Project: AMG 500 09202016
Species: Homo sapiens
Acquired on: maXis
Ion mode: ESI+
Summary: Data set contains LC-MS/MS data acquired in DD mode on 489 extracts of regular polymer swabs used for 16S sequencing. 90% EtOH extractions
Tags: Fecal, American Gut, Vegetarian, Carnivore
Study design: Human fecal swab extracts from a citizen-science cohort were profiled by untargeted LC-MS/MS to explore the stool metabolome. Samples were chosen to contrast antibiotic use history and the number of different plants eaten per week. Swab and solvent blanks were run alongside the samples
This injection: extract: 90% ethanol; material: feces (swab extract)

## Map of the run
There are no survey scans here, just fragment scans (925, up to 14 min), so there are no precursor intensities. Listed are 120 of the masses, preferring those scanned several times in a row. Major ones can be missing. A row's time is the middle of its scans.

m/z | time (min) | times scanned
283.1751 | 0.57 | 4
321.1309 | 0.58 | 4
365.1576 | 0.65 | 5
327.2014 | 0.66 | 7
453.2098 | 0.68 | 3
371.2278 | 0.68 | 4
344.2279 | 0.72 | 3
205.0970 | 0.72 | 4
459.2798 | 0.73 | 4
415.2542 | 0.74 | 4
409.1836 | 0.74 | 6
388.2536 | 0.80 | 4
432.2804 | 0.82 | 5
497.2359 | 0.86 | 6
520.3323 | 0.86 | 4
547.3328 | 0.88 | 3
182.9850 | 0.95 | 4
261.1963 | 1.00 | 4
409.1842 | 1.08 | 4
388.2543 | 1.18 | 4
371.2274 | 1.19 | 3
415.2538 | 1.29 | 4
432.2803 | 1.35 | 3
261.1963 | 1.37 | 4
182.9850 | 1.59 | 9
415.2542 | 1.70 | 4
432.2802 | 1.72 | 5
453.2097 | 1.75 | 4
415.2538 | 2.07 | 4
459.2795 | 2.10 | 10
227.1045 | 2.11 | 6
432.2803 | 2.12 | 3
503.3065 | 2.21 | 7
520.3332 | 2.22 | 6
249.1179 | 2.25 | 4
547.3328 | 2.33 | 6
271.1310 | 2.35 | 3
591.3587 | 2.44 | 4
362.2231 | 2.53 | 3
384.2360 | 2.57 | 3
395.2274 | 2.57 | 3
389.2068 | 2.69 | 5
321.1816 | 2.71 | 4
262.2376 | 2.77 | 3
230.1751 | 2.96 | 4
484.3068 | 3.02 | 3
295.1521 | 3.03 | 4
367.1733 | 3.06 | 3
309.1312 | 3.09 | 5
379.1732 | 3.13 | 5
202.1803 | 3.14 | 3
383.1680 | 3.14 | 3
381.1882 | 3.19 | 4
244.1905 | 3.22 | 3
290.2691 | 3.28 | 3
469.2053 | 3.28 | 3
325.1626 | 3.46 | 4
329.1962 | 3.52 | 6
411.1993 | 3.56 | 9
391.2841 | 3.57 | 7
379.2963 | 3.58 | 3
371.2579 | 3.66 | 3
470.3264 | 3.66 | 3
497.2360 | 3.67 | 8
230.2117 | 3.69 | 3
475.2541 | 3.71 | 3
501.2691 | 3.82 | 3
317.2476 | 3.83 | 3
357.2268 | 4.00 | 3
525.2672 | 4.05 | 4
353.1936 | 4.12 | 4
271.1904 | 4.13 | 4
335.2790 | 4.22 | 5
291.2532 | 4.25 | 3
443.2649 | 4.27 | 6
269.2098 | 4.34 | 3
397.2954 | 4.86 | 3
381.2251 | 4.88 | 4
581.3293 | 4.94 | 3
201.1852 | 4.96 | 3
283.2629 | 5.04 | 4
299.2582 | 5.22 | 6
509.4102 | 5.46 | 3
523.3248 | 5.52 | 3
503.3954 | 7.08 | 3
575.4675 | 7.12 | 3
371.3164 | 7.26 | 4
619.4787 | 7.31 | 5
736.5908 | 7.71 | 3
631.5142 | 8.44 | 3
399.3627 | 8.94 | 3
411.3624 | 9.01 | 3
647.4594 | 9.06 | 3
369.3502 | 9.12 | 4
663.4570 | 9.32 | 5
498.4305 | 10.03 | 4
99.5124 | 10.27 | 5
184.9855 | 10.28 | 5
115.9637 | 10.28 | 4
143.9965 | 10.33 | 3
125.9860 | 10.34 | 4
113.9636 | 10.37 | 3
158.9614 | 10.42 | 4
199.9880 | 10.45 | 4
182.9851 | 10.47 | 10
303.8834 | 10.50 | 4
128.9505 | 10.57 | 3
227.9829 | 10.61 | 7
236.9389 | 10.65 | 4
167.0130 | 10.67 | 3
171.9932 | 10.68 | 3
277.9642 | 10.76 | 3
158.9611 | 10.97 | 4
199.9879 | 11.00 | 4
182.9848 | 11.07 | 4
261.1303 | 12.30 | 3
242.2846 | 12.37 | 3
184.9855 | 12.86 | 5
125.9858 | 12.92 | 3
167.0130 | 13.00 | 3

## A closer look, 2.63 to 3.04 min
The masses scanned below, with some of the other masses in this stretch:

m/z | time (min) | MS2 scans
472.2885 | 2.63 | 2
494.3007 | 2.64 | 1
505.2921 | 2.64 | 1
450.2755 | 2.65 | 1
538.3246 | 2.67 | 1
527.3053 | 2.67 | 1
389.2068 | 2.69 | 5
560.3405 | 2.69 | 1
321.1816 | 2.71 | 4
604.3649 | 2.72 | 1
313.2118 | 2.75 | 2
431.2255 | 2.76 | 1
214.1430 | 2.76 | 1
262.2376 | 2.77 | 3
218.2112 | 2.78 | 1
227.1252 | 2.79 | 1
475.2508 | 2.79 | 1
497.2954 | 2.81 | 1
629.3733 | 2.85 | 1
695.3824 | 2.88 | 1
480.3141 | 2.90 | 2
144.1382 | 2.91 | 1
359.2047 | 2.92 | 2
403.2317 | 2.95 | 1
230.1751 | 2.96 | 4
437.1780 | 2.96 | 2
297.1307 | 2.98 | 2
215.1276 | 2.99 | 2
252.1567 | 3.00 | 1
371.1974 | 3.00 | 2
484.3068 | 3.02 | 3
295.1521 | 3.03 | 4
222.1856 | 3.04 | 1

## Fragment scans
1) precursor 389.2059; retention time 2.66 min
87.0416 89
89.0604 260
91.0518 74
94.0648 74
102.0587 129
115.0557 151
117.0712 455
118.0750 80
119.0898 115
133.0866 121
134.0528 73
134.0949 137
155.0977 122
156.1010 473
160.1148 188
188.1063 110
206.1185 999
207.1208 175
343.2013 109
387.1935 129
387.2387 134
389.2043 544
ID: Neutral losses: CH2O2 to 343.2013. Ion formula C21H29N2O5+; adduct and structure open. A better scan would help confirm this.

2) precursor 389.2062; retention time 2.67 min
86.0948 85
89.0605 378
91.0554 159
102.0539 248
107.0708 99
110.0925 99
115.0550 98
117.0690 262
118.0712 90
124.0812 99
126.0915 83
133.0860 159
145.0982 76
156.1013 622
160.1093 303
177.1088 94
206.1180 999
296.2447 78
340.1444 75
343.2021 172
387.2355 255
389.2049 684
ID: [M+H]+ of C21H28N2O5; a weak lead is CC(NC(CCc1ccccc1)C(=O)O)C(=O)N1C(C(=O)O)CC2CCCC21 or something close to it. Estimated probability 0.67. Likely class: Carboxylic acids and derivatives.

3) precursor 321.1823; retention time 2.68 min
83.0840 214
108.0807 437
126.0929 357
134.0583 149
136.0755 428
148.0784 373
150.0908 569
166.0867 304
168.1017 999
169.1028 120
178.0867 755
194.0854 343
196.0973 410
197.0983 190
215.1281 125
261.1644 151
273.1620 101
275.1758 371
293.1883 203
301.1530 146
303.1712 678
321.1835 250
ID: Neutral losses: H2O to 303.1712, CO to 293.1883, CH2O2 to 275.1758. Best ion formula, uncertain: C17H25N2O4+. Estimated probability 0.56.

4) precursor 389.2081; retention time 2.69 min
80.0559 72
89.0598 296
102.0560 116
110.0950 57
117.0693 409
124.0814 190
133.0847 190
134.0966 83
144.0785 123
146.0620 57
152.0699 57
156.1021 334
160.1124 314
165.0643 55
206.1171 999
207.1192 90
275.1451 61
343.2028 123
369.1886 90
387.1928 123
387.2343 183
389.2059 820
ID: Neutral losses: CH2O2 to 343.2028. [M+H]+ of C21H28N2O5; a weak lead is CC(NC(CCc1ccccc1)C(=O)O)C(=O)N1C(C(=O)O)CC2CCCC21 or something close to it. Estimated probability 0.67. Likely class: Carboxylic acids and derivatives.

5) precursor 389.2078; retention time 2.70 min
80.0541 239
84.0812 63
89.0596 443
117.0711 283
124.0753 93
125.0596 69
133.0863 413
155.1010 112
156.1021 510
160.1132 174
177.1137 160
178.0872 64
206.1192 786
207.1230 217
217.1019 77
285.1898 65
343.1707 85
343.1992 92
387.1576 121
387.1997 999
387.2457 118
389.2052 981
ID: Ion formula C21H29N2O5+; adduct and structure open. A better scan would help confirm this.

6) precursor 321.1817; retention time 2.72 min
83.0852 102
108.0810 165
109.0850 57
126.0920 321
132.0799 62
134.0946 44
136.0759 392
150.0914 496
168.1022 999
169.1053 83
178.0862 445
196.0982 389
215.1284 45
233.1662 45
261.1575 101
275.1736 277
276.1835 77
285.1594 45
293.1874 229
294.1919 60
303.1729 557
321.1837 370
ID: Neutral losses: CO to 293.1874. Likely formula C17H24N2O4 ([M+H]+, ion C17H25N2O4+). Estimated probability 0.89.

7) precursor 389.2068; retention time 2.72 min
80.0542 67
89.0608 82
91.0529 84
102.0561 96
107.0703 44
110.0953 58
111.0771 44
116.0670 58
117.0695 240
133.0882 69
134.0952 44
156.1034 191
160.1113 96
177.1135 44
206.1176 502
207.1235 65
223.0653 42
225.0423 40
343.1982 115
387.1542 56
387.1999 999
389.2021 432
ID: Ion formula C21H29N2O5+; adduct and structure open. A better scan would help confirm this.

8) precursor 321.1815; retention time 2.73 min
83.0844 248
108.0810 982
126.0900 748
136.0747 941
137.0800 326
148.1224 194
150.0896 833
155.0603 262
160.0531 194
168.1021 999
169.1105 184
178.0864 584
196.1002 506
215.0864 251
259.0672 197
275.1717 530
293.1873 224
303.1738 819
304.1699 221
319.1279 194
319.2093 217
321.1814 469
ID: Neutral losses: CO to 293.1873. Likely formula C17H24N2O4 ([M+H]+, ion C17H25N2O4+).

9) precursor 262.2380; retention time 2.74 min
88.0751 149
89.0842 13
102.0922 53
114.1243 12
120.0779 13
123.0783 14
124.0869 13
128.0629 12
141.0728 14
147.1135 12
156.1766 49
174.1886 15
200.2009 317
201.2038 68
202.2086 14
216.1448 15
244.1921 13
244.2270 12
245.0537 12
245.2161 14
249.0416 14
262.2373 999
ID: [M+H]+ of C14H31NO3, probably 2-[2-(2-hydroxyethoxy)ethyl-octylamino]ethanol, CCCCCCCCN(CCO)CCOCCO. Estimated probability 0.71. Likely class: Organonitrogen compounds.
Structure candidates for C14H31NO3 [M+H]+, most likely first: 2-[2-(2-hydroxyethoxy)ethyl-octylamino]ethanol, CCCCCCCCN(CCO)CCOCCO (71%) | something else (29%)

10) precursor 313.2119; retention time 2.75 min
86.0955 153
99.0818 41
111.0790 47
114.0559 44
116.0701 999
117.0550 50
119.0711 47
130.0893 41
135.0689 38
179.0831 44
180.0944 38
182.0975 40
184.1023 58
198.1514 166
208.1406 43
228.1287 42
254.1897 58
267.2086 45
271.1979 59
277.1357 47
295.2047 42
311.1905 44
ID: Likely formula C16H28N2O4 ([M+H]+, ion C16H29N2O4+). A better scan would help confirm this. Estimated probability 0.86.
Structure candidates for C16H28N2O4 [M+H]+, most likely first: CCC(C)C(=O)NC(C(=O)N1CCCC1C(=O)O)C(C)CC (in silico) (7%) | CCC(C)C(=O)NC(CC(C)C)C(=O)N1CCCC1C(=O)O (in silico) (5%) | something else (88%)

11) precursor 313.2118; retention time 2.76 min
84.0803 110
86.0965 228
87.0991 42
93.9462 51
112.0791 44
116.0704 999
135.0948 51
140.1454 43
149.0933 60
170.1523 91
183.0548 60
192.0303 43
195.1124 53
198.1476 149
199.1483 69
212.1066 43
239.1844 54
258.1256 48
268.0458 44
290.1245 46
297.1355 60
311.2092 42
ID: Likely formula C16H28N2O4 ([M+H]+, ion C16H29N2O4+). Estimated probability 0.92. Likely class: Carboxylic acids and derivatives.
Structure candidates for C16H28N2O4 [M+H]+, most likely first: CCC(C)C(=O)NC(C(=O)N1CCCC1C(=O)O)C(C)CC (in silico) (8%) | CCC(C)C(=O)NC(CC(C)C)C(=O)N1CCCC1C(=O)O (in silico) (5%) | something else (87%)

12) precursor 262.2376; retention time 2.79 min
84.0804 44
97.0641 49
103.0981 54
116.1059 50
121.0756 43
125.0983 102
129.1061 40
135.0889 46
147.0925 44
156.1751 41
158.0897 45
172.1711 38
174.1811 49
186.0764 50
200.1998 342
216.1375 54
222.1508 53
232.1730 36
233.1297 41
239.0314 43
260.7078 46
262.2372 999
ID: Best ion formula, uncertain: C14H32NO3+.

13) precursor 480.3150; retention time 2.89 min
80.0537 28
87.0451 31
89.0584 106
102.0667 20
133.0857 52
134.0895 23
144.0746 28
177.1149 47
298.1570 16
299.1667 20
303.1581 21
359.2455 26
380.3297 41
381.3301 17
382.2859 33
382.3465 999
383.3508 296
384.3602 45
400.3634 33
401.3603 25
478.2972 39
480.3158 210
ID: Likely formula C27H45NO4S ([M+H]+, ion C27H46NO4S+). Estimated probability 0.75. Likely class: Steroids and steroid derivatives.

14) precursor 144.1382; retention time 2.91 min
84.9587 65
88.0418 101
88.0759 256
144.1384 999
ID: Likely formula C8H17NO ([M+H]+, ion C8H18NO+). Estimated probability 0.90.

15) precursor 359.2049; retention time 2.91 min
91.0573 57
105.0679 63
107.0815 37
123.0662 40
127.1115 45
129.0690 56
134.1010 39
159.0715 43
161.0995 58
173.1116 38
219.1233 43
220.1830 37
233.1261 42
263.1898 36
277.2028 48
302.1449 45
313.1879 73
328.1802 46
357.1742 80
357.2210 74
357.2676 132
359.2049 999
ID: Best ion formula, uncertain: C22H31O2S+. A better scan would help confirm this.

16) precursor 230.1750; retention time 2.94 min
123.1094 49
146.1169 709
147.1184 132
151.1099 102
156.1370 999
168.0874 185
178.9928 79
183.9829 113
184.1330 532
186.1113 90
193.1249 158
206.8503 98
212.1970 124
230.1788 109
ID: Neutral losses: C2H6O to 184.1330. Likely formula C12H23NO3 ([M+H]+, ion C12H24NO3+). Estimated probability 0.93. Likely class: Carboxylic acids and derivatives. A better scan would help confirm this.

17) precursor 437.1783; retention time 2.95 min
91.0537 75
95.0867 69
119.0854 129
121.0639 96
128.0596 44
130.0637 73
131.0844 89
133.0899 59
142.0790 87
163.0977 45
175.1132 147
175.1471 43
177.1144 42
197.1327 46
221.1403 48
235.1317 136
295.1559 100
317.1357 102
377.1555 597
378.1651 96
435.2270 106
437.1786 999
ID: Neutral losses: C2H4O2 to 377.1555. Best ion formula, uncertain: C20H30NaO9+. Estimated probability 0.74.

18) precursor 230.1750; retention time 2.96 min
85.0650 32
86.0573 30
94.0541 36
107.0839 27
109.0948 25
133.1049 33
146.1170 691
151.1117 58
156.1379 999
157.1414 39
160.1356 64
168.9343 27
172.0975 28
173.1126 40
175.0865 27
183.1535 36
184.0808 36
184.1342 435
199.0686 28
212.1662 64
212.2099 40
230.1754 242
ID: Likely formula C12H23NO3 ([M+H]+, ion C12H24NO3+). Estimated probability 0.93. Likely class: Carboxylic acids and derivatives. A better scan would help confirm this.

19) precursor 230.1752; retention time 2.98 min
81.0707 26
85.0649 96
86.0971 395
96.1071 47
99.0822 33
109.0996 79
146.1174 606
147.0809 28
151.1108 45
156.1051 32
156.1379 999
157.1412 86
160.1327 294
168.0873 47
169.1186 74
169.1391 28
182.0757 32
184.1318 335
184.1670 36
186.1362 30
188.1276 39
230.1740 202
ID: Likely formula C12H23NO3 ([M+H]+, ion C12H24NO3+). Estimated probability 0.94.

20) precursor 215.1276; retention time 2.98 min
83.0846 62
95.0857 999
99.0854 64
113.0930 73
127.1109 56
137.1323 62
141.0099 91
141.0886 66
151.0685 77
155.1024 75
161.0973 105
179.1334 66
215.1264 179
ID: Likely formula C11H18O4 ([M+H]+, ion C11H19O4+). A better scan would help confirm this. Estimated probability 0.82.
Structure candidates for C11H18O4 [M+H]+, most likely first: [2-(acetyloxymethyl)cyclopentyl]methyl acetate, CC(=O)OCC1CCCC1COC(C)=O (9%) | [1-(acetyloxymethyl)cyclopentyl]methyl acetate, CC(=O)OCC1(COC(C)=O)CCCC1 (5%) | [(1R,2R)-2-acetyloxycycloheptyl] acetate, CC(=O)OC1CCCCCC1OC(C)=O (3%) | something else (83%)

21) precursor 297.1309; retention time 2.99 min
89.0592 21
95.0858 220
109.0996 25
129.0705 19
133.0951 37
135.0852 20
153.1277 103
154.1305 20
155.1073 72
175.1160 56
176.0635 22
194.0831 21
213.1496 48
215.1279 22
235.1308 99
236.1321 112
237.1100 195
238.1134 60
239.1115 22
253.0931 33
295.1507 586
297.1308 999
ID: Neutral losses: C2H4O2 to 237.1100. Likely formula C13H22O6 ([M+Na]+, ion C13H22NaO6+).

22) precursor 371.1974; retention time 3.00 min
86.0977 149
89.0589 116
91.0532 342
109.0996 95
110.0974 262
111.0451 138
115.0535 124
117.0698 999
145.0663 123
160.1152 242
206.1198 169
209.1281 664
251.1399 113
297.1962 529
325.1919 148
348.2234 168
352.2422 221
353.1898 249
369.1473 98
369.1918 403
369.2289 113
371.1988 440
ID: Ion formula C21H27N2O4+; adduct and structure open. Estimated probability 0.99.

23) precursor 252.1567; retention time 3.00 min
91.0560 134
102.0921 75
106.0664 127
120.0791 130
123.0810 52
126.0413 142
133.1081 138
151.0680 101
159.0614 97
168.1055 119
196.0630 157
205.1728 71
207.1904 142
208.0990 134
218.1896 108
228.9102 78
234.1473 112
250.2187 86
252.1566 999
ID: Appears at about the same time as scan 16, and together they fit one molecule, C12H23NO3, as [M+H]+ there and [M+Na]+ here. That would make the ion C12H23NNaO3+.

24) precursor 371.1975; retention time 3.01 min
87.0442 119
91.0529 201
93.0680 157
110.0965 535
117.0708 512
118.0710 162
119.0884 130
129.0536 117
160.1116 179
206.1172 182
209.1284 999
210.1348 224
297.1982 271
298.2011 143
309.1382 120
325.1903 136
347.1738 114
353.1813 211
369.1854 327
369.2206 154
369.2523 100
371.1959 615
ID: Neutral losses: CH2O2 to 325.1903, C2H2O3 to 297.1982. Ion formula C21H27N2O4+; adduct and structure open. A better scan would help confirm this.

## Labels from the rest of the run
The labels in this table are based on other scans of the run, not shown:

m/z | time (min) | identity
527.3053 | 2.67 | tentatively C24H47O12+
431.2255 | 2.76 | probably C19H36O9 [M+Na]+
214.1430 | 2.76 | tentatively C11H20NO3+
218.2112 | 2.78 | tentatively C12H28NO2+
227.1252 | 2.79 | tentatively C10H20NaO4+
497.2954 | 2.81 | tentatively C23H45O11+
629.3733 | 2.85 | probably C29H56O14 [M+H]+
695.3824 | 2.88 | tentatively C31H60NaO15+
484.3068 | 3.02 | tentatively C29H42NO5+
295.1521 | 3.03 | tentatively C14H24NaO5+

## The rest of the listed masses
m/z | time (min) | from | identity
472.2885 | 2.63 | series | likely a PEG-type polymer or detergent, one of a series 44.026 Da apart in neutral mass
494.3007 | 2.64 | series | likely a PEG-type polymer or detergent, one of a series 44.026 Da apart in neutral mass
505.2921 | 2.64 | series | likely a PEG-type polymer or detergent, one of a series 44.026 Da apart in neutral mass
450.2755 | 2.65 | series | likely a PEG-type polymer or detergent, one of a series 44.026 Da apart in neutral mass
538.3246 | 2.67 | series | likely a PEG-type polymer or detergent, one of a series 44.026 Da apart in neutral mass
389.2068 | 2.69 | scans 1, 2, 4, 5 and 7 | tentatively CC(NC(CCc1ccccc1)C(=O)O)C(=O)N1C(C(=O)O)CC2CCCC21 or an isomer, C21H28N2O5 [M+H]+, often an added standard
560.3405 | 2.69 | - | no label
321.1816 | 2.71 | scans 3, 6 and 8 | probably C17H24N2O4 [M+H]+
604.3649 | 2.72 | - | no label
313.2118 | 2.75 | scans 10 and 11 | probably C16H28N2O4 [M+H]+
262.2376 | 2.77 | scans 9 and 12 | likely 2-[2-(2-hydroxyethoxy)ethyl-octylamino]ethanol, C14H31NO3 [M+H]+, usually a lab contaminant
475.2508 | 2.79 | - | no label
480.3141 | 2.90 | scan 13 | probably C27H45NO4S [M+H]+
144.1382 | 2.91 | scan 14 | probably C8H17NO [M+H]+
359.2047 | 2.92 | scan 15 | tentatively C22H31O2S+
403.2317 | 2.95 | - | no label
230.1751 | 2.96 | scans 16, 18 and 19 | probably C12H23NO3 [M+H]+
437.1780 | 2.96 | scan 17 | tentatively C20H30NaO9+
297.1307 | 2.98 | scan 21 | probably C13H22O6 [M+Na]+
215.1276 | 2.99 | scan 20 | probably C11H18O4 [M+H]+
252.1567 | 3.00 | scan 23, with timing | probably [M+Na]+ of the molecule that gives 230.1751 (C12H23NO3)
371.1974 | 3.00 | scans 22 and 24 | C21H27N2O4+
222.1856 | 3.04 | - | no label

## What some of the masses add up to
- At 2.96 min, 2 masses probably come from one molecule, C12H23NO3: 230.1751 [M+H]+ and 252.1567 [M+Na]+.